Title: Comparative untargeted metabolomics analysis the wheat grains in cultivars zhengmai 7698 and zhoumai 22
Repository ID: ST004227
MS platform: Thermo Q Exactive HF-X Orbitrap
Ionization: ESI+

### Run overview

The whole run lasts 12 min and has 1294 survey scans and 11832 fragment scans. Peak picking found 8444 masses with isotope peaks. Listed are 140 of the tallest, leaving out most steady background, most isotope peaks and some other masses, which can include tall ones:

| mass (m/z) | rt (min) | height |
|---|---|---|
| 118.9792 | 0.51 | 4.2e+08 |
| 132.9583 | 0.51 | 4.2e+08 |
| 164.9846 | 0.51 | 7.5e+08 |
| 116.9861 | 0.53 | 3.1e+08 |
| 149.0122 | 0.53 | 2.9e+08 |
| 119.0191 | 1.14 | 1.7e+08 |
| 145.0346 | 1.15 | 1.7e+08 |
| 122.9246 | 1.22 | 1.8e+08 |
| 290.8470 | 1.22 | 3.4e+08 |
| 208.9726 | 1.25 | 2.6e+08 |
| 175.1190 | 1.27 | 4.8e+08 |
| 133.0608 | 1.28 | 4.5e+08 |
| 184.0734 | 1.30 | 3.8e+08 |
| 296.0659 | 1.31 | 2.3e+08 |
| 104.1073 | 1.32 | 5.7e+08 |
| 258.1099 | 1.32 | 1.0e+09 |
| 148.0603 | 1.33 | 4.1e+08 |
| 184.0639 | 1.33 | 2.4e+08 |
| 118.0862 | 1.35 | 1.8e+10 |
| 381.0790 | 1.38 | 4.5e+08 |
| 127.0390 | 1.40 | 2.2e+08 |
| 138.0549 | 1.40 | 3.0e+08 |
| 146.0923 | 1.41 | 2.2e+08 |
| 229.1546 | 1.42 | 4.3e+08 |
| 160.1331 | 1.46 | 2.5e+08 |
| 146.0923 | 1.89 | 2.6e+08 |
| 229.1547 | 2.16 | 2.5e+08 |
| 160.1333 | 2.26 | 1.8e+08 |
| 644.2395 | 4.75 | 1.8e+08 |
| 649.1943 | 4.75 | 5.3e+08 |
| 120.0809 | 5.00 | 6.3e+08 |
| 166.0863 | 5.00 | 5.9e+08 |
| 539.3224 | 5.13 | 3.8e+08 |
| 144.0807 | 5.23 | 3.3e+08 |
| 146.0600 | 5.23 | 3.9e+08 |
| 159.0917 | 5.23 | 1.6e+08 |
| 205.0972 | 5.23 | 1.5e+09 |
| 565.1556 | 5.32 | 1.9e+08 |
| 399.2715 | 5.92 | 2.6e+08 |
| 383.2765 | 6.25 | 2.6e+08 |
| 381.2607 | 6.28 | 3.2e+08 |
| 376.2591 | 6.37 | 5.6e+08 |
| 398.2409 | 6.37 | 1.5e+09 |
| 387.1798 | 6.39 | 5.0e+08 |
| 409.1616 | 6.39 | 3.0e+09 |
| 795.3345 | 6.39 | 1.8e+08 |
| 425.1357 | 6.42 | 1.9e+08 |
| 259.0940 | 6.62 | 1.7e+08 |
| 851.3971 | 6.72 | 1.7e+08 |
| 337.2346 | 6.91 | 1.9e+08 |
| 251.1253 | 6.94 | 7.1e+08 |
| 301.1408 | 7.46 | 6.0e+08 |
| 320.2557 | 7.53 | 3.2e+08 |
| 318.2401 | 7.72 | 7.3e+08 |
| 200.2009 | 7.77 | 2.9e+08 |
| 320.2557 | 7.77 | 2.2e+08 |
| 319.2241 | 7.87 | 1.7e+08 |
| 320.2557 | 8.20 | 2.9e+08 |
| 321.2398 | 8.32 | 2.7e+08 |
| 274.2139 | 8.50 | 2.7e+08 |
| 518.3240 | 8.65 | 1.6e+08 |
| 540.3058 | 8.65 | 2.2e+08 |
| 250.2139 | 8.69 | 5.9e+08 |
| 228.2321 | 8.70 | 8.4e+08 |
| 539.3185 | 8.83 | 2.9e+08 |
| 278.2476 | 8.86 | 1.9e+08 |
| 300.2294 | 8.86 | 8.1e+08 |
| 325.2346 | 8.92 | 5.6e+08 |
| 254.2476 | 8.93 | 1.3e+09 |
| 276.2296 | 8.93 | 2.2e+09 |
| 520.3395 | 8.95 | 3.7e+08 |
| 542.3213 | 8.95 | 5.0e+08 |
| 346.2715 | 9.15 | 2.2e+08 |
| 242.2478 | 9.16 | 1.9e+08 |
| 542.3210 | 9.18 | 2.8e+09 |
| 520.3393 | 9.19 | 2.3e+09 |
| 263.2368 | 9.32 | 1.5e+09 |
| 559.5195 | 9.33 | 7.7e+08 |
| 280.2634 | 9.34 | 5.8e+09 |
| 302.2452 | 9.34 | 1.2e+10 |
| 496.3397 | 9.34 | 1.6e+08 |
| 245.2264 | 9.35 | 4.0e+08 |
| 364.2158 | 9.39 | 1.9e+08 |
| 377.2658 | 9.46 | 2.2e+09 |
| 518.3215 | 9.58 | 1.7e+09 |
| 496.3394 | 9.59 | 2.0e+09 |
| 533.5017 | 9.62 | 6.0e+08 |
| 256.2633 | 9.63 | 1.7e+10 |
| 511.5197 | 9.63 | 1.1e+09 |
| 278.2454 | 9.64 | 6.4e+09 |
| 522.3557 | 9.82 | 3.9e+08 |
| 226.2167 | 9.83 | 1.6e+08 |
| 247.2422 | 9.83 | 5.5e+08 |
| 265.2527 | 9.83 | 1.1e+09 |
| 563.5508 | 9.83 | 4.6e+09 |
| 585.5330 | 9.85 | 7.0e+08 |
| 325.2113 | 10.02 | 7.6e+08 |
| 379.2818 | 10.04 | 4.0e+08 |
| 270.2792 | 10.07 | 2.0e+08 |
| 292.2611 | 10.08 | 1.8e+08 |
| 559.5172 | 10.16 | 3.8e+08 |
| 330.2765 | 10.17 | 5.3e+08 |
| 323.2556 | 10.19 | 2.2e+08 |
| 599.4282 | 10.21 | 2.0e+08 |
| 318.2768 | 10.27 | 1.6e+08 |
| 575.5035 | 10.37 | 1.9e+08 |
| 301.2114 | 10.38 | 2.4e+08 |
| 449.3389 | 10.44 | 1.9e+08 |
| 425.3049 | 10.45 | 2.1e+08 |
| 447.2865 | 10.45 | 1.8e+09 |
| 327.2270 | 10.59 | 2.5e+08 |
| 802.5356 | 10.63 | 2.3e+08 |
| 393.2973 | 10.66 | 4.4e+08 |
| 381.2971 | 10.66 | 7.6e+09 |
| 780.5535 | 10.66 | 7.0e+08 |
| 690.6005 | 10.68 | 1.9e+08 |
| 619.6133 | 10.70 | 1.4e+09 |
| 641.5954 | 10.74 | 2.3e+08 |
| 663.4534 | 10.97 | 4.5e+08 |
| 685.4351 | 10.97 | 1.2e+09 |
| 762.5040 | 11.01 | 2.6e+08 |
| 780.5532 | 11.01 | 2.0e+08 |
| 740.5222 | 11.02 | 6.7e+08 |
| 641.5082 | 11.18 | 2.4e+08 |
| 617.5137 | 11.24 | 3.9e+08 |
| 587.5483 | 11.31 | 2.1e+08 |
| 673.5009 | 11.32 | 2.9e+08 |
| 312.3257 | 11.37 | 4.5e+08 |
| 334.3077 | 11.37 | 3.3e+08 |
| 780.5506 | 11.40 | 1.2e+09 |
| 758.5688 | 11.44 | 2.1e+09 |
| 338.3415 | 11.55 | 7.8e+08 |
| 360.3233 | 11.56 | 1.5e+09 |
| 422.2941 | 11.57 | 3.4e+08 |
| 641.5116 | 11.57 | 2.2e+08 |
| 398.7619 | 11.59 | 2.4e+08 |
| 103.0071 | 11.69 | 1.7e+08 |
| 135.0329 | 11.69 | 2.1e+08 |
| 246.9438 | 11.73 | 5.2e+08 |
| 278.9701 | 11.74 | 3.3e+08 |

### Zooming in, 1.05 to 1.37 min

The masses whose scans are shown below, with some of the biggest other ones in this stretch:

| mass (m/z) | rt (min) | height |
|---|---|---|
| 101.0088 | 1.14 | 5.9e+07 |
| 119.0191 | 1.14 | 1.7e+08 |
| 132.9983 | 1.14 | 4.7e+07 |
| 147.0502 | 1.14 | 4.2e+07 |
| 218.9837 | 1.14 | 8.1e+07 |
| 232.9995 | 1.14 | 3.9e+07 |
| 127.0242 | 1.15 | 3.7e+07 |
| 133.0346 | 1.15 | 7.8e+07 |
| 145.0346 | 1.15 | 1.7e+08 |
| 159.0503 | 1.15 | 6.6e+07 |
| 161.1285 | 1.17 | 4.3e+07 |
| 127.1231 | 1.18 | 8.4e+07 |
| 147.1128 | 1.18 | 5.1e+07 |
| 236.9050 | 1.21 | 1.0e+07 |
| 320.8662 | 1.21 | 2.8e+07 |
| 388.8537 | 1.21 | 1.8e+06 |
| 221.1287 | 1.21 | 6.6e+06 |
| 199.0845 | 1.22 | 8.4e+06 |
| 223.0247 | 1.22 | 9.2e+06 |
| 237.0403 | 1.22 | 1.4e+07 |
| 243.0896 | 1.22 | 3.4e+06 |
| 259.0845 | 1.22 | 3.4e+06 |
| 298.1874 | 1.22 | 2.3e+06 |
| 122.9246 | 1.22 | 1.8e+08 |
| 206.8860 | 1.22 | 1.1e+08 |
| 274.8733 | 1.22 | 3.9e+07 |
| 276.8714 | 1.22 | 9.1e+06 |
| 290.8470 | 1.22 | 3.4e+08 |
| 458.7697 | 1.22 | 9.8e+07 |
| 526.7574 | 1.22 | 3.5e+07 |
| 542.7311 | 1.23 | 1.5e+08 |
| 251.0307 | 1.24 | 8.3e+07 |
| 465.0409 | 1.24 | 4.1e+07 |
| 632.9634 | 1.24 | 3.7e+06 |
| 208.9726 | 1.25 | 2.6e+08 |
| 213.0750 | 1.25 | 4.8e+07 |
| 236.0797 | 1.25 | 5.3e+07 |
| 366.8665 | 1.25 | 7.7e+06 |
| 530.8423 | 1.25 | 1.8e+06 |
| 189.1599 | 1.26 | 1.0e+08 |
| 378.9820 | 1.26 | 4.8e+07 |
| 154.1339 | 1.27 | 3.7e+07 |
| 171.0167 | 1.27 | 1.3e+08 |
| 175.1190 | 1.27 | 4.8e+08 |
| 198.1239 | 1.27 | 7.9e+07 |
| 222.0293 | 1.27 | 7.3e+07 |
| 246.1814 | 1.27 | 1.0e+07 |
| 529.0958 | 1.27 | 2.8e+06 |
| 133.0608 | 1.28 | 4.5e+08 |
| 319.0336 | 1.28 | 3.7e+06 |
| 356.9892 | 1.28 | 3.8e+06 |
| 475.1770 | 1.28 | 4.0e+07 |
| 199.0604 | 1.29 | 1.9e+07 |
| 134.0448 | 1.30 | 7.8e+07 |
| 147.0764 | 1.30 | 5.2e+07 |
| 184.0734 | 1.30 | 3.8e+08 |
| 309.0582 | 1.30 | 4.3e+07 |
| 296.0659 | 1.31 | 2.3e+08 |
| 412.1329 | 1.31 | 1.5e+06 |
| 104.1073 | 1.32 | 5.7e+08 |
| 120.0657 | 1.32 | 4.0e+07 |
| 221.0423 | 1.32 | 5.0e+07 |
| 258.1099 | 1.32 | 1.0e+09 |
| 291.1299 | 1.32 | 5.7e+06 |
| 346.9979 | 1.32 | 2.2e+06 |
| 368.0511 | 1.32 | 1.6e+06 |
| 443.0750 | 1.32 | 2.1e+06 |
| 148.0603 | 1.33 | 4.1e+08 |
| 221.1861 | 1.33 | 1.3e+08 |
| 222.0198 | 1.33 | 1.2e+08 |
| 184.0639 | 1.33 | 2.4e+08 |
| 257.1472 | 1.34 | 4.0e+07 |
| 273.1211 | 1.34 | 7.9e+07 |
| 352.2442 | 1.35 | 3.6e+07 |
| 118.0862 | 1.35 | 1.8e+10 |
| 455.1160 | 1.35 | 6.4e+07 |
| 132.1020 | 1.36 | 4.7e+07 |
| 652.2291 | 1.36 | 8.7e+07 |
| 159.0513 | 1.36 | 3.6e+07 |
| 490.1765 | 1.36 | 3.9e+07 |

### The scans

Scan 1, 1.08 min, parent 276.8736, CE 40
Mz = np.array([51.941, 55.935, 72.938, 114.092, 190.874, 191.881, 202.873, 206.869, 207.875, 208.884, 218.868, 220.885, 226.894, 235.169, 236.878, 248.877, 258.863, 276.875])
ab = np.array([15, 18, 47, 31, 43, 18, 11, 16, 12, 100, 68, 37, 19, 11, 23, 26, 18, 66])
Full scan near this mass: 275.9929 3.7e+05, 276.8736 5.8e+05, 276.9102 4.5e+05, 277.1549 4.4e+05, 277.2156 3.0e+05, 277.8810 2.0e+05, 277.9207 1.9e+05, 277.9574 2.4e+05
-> Likely inorganic or metal-containing ion. The spectrum may be mixed.

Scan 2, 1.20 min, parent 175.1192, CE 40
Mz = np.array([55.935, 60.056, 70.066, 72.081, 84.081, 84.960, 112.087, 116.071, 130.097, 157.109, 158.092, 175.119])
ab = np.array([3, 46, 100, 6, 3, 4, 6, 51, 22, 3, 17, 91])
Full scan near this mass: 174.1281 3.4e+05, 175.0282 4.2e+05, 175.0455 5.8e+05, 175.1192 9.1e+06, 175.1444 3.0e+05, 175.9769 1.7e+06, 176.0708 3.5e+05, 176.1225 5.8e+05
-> Arginine, C6H14N4O2, [M+H]+, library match (level 2). SMILES NC(CCCNC(=N)N)C(=O)O No standard was run, so an isomer is possible.
Peak assignments: 70.066: C4H8N+ | 72.081: C4H10N+ | 112.087: C5H10N3+ loss of CH5NO2 | 116.071: C5H10NO2+ loss of CH5N3 | 130.097: C5H12N3O+ loss of CH3NO | 157.109: C6H13N4O+ loss of H2O | 158.092: C6H12N3O2+ loss of NH3 | 175.119: C6H15N4O2+ precursor

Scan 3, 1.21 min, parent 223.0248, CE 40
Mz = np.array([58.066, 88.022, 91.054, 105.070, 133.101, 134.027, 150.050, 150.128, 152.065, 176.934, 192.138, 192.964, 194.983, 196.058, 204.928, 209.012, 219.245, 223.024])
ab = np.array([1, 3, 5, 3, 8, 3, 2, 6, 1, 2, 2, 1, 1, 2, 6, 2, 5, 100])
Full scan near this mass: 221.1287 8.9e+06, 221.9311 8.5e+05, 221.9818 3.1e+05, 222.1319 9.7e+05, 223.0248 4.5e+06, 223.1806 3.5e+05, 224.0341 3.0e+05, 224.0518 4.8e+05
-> Fragments with one fitting formula: 91.054 C7H7+.

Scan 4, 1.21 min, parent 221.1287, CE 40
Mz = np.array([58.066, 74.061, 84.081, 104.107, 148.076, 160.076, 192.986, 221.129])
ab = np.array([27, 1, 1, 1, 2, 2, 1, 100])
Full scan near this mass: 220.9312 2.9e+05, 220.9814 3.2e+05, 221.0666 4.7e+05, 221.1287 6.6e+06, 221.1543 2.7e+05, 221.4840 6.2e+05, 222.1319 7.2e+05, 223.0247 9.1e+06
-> Ion C12H17N2O2+, likely [M+H]+ of C12H16N2O2; structure open.
Peak assignments: 58.066: C3H8N+ | 74.061: C3H8NO+ | 148.076: C9H10NO+ loss of C3H7NO | 160.076: C10H10NO+ loss of C2H7NO | 221.129: C12H17N2O2+ precursor
Chance of each structure for C12H16N2O2 [M+H]+: O=c1cccc2n1CC1CC2CN(CO)C1: 0.46 | C[N+]1([O-])CC2CC(C1)c1cccc(=O)n1C2: 0.03 | not listed: 0.51

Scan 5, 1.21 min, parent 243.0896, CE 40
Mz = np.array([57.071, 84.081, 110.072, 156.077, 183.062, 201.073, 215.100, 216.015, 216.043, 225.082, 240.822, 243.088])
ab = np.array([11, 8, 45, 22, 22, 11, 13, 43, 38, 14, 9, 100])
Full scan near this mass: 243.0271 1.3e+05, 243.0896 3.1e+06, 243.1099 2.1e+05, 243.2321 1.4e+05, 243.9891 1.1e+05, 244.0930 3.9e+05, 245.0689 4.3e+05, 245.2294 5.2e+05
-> Fragments with one fitting formula: 156.077 C6H10N3O2+, 110.072 C5H8N3+, 84.081 C5H10N+, 57.071 C4H9+.

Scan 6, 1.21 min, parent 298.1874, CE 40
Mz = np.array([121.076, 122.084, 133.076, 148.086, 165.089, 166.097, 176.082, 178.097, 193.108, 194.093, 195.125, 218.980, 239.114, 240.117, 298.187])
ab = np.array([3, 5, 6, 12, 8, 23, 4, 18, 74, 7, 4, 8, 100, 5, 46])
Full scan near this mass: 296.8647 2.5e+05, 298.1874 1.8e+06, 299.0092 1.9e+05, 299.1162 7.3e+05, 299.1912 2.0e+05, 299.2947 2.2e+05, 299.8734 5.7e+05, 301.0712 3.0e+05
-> Tentative composition C13H24N5O3+. Likely class: Carboxylic acids and derivatives.
Peak assignments: 133.076: C8H9N2+ | 148.086: C8H10N3+ | 166.097: C8H12N3O+ | 178.097: C9H12N3O+ | 193.108: C9H13N4O+ | 194.093: C9H12N3O2+ | 239.114: C10H15N4O3+ loss of C3H9N | 298.187: C13H24N5O3+ precursor
Chance of each structure for C13H24N5O3 [M]+: Diphthamide, C[N+](C)(C)C(CCc1nc(CC(N)C(=O)O)c[nH]1)C(N)=O: 0.26 | not listed: 0.74

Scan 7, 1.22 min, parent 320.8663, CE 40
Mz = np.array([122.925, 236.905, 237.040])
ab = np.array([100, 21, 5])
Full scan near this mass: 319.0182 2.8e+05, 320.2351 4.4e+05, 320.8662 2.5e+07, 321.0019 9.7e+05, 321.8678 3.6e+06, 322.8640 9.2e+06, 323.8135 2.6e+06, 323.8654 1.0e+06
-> Likely inorganic or metal-containing ion.

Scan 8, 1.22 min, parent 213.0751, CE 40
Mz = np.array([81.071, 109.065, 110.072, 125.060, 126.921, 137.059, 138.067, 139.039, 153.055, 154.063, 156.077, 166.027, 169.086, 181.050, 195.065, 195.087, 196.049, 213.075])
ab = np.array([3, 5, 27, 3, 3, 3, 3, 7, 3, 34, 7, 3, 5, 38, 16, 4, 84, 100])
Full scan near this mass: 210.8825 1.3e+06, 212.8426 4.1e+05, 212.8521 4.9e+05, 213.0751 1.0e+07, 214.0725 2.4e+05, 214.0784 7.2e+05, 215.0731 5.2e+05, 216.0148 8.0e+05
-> Appears at about the same time as scan 2, and together they fit one molecule, C6H14N4O2, as [M+H]+ there and [M+K]+ here. So this ion is probably C6H14KN4O2+.
Peak assignments: 110.072: C5H8N3+ | 153.055: C4H10KN4+ loss of C2H4O2 | 156.077: C6H10N3O2+ | 169.086: C5H14KN4+ loss of CO2 | 181.050: C5H10KN4O+ loss of CH4O | 195.065: C6H12KN4O+ loss of H2O | 196.049: C6H11KN3O2+ loss of NH3 | 213.075: C6H14KN4O2+ precursor

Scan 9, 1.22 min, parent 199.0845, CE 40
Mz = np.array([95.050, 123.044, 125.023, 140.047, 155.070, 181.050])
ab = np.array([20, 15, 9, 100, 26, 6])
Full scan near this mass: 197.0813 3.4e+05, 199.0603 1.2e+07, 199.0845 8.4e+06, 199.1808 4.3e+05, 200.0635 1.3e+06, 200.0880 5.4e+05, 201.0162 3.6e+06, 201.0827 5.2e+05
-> Ion C7H16KN2O2+, likely [M+K]+ of C7H16N2O2; structure open. Another ion of the same compound would help confirm this.
Peak assignments: 95.050: C6H7O+ | 140.047: C5H11KNO+ loss of C2H5NO

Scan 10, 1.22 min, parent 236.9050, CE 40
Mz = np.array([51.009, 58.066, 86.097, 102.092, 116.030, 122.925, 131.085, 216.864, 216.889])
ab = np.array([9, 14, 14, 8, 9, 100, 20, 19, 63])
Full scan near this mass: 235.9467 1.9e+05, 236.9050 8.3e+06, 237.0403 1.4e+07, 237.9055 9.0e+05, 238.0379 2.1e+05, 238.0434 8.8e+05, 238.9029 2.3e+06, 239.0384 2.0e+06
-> No annotation. The spectrum may be mixed.

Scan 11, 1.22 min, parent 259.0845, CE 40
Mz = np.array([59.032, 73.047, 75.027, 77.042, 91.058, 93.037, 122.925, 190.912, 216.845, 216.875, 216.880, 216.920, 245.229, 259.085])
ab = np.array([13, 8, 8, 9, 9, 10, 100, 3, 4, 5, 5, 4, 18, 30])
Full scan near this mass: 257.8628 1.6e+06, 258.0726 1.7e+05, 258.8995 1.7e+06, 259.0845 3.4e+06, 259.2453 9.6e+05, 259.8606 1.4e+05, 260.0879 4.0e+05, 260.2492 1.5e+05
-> The ion is C12H16KN2O2+. Another ion of the same compound would help confirm this. Much of the strong signal is not assigned to this ion.

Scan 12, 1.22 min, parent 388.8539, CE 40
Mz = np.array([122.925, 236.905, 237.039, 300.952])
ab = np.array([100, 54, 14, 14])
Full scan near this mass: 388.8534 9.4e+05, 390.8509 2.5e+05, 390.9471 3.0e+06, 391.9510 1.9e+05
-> Likely inorganic or metal-containing ion.

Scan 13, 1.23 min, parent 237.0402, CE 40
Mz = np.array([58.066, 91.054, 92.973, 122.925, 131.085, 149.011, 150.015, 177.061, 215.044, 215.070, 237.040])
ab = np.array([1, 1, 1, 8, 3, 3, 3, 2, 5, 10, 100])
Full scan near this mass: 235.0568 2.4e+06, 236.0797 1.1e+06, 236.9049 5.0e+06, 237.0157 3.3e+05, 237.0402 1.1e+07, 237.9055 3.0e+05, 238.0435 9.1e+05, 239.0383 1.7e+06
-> Fragments with one fitting formula: 91.054 C7H7+, 58.066 C3H8N+.

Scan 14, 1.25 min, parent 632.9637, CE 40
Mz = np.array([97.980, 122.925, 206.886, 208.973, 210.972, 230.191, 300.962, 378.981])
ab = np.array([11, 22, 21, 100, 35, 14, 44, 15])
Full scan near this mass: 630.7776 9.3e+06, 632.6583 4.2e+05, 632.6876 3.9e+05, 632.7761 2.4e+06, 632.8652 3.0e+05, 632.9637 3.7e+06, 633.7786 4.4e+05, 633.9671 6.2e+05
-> Likely inorganic or metal-containing ion.

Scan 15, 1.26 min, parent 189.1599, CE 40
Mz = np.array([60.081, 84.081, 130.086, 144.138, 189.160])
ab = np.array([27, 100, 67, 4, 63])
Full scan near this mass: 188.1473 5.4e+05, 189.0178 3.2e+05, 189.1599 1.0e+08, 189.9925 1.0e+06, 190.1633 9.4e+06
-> The ion is C9H21N2O2+.
Peak assignments: 60.081: C3H10N+ | 84.081: C5H10N+ | 130.086: C6H12NO2+ loss of C3H9N | 144.138: C8H18NO+ loss of CH3NO | 189.160: C9H21N2O2+ precursor

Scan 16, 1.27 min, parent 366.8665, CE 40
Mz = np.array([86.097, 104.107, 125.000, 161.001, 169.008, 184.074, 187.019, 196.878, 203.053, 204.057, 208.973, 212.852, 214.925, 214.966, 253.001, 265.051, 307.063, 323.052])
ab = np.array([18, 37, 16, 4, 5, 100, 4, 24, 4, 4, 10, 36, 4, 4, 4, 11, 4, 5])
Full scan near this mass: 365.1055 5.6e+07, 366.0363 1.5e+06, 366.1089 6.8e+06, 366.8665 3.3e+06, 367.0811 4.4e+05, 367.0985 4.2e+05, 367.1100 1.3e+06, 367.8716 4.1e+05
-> Fragments with one fitting formula: 104.107 C5H14NO+, 86.097 C5H12N+.

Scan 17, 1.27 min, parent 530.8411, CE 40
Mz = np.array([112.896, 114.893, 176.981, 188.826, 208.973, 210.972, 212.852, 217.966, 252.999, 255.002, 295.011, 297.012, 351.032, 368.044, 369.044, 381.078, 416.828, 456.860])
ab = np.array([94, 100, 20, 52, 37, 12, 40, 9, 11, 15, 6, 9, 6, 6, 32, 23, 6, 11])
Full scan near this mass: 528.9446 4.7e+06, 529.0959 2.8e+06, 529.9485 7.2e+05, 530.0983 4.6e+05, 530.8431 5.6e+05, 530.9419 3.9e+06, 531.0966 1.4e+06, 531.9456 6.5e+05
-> Likely inorganic or metal-containing ion. The spectrum may be mixed.

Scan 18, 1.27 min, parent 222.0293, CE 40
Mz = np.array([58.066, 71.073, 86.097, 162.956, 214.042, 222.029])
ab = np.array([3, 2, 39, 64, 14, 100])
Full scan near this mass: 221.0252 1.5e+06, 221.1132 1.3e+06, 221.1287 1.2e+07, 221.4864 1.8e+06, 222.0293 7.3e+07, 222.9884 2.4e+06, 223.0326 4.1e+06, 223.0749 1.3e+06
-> Best structure, with high confidence: Phosphocholine, C[N+](C)(C)CCOP(=O)([O-])O (C5H14NO4P, [M+K]+).
Peak assignments: 58.066: C3H8N+ dimethyliminium | 86.097: C5H12N+ | 162.956: C2H5KO4P+ loss of C3H9N | 222.029: C5H14KNO4P+ precursor
Chance of each structure for C5H14NO4P [M+K]+: Phosphocholine, C[N+](C)(C)CCOP(=O)([O-])O: 0.91 | not listed: 0.09

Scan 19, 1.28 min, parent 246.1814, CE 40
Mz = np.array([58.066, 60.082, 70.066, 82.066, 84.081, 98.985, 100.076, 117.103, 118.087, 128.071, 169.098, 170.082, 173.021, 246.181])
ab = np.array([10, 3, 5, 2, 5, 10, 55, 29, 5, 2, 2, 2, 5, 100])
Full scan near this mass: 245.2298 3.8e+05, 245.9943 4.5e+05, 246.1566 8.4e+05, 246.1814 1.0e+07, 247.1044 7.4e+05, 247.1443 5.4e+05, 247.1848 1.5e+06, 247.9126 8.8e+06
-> The ion is C11H24N3O3+. Likely class: Carboxylic acids and derivatives.
Peak assignments: 58.066: C3H8N+ | 60.082: C3H10N+ | 70.066: C4H8N+ | 84.081: C5H10N+ | 100.076: C5H10NO+ | 117.103: C5H13N2O+ | 118.087: C5H12NO2+ | 246.181: C11H24N3O3+ precursor
Chance of each structure for C11H24N3O3 [M]+: C[N+](C)(C)CC(=O)NCCCCC(N)C(=O)O: 0.22 | C[N+](C)(C)CC(=O)NC(CCCCN)C(=O)O (in silico): 0.12 | not listed: 0.66

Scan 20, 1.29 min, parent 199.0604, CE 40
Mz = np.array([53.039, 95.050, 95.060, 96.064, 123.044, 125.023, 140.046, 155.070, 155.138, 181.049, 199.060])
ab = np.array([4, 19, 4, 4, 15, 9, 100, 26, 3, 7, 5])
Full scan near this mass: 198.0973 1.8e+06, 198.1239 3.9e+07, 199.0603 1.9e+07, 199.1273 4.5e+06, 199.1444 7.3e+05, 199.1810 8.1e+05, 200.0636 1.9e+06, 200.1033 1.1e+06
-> C9H10O5, seen as [M+H]+. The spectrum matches Syringic acid, COc1cc(C(=O)O)cc(OC)c1O (MSI level 2).
Peak assignments: 95.050: C6H7O+ | 123.044: C7H7O2+ loss of C2H4O3 | 125.023: C6H5O3+ loss of C3H6O2 | 140.046: C7H8O3+• | 155.070: C8H11O3+ loss of CO2 | 181.049: C9H9O4+ loss of H2O | 199.060: C9H11O5+ precursor

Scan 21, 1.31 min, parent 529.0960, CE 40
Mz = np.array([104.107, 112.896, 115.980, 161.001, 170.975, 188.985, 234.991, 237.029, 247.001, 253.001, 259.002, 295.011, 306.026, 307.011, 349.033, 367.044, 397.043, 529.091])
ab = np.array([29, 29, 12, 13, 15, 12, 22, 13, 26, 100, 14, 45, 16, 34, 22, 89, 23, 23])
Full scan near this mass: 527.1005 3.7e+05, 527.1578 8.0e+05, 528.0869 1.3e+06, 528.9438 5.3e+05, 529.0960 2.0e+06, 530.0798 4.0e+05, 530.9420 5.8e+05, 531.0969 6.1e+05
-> Precursor loses C6H10O5 to 367.044, C6H12O6 to 349.033. Fragments with one fitting formula: 104.107 C5H14NO+.

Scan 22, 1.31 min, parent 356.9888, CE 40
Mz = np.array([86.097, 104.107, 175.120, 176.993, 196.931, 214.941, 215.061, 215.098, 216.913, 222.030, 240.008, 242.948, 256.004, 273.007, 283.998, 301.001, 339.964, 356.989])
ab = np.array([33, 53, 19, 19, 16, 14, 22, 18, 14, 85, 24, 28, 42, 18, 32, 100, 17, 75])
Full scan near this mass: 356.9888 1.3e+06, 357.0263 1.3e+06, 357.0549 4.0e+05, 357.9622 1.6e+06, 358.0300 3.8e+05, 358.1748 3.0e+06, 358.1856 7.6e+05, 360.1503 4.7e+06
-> Fragments with one fitting formula: 104.107 C5H14NO+, 86.097 C5H12N+. The spectrum may be mixed.

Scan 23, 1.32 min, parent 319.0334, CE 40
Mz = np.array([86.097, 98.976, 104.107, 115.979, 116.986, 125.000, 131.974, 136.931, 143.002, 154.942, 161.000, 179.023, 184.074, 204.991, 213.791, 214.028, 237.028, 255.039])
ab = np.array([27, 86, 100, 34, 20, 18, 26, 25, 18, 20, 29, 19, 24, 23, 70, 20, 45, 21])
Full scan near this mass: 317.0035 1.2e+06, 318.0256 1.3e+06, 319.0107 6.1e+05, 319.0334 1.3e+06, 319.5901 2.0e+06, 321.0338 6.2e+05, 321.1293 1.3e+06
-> Fragments with one fitting formula: 104.107 C5H14NO+, 86.097 C5H12N+. The spectrum may be mixed.

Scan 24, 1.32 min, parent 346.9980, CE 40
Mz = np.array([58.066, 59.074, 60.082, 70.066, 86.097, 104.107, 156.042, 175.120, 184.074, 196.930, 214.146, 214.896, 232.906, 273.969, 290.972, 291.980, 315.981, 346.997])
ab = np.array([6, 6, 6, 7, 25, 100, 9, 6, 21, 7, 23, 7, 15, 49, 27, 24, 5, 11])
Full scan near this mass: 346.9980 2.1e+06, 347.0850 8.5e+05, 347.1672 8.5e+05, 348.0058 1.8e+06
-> Fragments with one fitting formula: 104.107 C5H14NO+, 86.097 C5H12N+, 70.066 C4H8N+, 60.082 C3H10N+, 58.066 C3H8N+.

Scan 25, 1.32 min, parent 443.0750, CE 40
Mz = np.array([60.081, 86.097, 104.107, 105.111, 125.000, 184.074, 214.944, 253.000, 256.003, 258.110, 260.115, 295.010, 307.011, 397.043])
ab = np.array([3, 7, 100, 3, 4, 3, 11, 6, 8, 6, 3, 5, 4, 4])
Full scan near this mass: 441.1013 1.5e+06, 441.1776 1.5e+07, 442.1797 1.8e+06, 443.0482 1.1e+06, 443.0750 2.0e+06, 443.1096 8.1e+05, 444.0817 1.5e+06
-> Fragments with one fitting formula: 104.107 C5H14NO+, 86.097 C5H12N+.

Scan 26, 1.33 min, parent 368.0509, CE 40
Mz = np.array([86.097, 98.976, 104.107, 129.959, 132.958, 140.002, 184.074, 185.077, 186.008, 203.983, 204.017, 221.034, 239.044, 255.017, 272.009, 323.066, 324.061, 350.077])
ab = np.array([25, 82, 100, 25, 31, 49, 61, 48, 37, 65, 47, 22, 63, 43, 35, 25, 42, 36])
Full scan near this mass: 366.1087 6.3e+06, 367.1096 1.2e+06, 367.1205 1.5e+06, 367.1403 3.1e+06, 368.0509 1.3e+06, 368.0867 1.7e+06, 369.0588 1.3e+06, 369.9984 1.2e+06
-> Precursor loses CO2 to 324.061. Fragments with one fitting formula: 104.107 C5H14NO+, 86.097 C5H12N+. The spectrum may be mixed.

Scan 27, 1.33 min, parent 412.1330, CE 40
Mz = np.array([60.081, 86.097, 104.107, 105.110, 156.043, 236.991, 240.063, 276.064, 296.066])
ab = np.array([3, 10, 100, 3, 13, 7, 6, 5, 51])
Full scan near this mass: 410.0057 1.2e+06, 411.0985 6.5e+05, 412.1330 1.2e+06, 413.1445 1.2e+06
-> Fragments with one fitting formula: 104.107 C5H14NO+, 86.097 C5H12N+.

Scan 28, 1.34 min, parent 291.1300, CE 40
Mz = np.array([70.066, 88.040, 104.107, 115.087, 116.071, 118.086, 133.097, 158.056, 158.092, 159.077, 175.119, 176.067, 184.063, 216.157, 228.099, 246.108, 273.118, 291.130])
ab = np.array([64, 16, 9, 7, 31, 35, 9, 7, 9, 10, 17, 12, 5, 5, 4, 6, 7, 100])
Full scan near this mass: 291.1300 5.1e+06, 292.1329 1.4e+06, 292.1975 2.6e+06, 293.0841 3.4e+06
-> [M+H]+ of C10H18N4O6; best candidate, uncertain: Argininosuccinic acid, N=C(NCCCC(N)C(=O)O)NC(CC(=O)O)C(=O)O.
Peak assignments: 70.066: C4H8N+ | 88.040: C3H6NO2+ | 104.107: C5H14NO+ | 115.087: C5H11N2O+ | 116.071: C5H10NO2+ | 118.086: C5H12NO2+ | 133.097: C5H13N2O2+ | 158.056: C5H8N3O3+ | 158.092: C6H12N3O2+ | 159.077: C6H11N2O3+ | 175.119: C6H15N4O2+ | 176.067: C5H10N3O4+ | 228.099: C9H14N3O4+ loss of CH5NO2 | 246.108: C9H16N3O5+ loss of CH3NO | 291.130: C10H19N4O6+ precursor
Chance of each structure for C10H18N4O6 [M+H]+: Argininosuccinic acid, N=C(NCCCC(N)C(=O)O)NC(CC(=O)O)C(=O)O: 0.54 | N=C(N)N(CCCC(N)C(=O)O)C(CC(=O)O)C(=O)O: 0.03 | not listed: 0.43

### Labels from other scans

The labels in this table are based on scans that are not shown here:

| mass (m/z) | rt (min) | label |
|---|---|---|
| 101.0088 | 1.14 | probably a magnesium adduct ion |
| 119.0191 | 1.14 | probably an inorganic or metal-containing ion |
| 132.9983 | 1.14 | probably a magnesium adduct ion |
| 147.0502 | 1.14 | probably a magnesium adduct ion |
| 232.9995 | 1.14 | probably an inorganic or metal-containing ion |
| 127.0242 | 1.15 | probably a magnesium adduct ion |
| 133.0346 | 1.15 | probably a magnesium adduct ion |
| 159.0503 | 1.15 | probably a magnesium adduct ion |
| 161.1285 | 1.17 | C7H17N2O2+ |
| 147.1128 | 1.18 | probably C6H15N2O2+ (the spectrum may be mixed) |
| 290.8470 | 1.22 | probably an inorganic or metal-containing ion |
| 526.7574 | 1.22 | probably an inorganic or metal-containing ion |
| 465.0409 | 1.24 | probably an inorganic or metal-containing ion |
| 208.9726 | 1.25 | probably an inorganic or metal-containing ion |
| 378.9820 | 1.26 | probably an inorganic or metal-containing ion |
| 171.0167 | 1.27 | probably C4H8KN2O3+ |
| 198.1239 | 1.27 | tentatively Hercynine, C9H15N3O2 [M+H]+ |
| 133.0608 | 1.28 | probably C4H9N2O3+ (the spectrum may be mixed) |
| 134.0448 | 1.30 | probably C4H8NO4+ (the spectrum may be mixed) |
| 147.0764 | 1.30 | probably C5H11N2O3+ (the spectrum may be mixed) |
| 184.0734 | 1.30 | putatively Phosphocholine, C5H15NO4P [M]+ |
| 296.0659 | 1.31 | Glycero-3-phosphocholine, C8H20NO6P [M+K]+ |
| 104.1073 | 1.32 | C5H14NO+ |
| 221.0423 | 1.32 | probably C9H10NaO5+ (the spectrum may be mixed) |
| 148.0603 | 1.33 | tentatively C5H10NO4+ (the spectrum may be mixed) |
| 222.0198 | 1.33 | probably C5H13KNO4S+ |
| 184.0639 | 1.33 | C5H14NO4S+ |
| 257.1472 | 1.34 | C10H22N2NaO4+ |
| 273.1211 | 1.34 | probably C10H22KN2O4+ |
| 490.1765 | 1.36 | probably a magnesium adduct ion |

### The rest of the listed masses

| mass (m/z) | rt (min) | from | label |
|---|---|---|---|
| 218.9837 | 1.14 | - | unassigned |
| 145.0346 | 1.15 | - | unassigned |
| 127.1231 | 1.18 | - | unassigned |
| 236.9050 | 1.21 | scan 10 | unassigned |
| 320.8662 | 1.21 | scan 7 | probably an inorganic or metal-containing ion |
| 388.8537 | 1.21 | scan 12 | probably an inorganic or metal-containing ion |
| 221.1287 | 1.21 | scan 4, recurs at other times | probably C12H16N2O2 [M+H]+ (perhaps background, or a peak's tail) |
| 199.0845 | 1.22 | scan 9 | probably C7H16N2O2 [M+K]+ |
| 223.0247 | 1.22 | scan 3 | unassigned |
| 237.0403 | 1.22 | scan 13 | unassigned |
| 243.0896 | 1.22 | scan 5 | unassigned |
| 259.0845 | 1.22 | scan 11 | probably C12H16KN2O2+ (the spectrum may be mixed) |
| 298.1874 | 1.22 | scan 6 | tentatively C13H24N5O3+ |
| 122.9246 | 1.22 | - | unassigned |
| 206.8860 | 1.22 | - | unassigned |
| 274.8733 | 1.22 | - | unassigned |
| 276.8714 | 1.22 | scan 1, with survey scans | probably an isotope peak of 274.8733 |
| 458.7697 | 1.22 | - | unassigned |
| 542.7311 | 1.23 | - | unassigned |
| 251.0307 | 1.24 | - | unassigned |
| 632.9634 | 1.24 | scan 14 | probably an inorganic or metal-containing ion |
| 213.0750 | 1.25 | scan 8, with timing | probably [M+K]+ of the molecule that gives 175.1190 (putatively Arginine) |
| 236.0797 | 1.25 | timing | probably [M+K]+ of the molecule that gives 198.1239 (tentatively Hercynine) |
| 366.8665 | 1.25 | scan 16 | unassigned |
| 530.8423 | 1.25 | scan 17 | probably an inorganic or metal-containing ion |
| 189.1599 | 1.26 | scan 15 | C9H21N2O2+ |
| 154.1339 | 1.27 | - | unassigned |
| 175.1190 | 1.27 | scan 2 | putatively Arginine, C6H14N4O2 [M+H]+ |
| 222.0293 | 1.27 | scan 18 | Phosphocholine, C5H14NO4P [M+K]+ |
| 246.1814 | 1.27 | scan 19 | C11H24N3O3+ |
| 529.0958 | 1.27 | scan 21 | unassigned |
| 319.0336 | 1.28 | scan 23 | unassigned |
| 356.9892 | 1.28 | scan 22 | unassigned |
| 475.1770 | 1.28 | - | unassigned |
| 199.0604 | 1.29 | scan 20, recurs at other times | putatively Syringic acid, C9H10O5 [M+H]+ (perhaps background, or a peak's tail) |
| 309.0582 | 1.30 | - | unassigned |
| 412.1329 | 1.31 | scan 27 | unassigned |
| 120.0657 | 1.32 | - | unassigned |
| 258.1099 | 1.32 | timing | probably [M+H]+ of the molecule that gives 296.0659 (Glycero-3-phosphocholine) |
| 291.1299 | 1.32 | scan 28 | tentatively Argininosuccinic acid, C10H18N4O6 [M+H]+ |
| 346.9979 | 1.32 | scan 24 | unassigned |
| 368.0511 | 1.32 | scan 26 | unassigned |
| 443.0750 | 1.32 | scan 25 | unassigned |
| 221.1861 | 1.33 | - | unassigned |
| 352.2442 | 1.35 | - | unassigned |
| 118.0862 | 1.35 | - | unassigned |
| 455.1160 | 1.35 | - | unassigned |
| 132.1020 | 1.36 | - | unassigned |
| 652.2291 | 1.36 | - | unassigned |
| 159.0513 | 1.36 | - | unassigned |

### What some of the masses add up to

- At 1.27 min, 2 masses probably come from one molecule, putatively Arginine (C6H14N4O2): 175.1190 [M+H]+ and 213.0750 [M+K]+.
- At 1.27 min, 2 masses probably come from one molecule, tentatively Hercynine (C9H15N3O2): 198.1239 [M+H]+ and 236.0797 [M+K]+.
- At 1.31 min, 2 masses probably come from one molecule, Glycero-3-phosphocholine (C8H20NO6P): 296.0659 [M+K]+ and 258.1099 [M+H]+.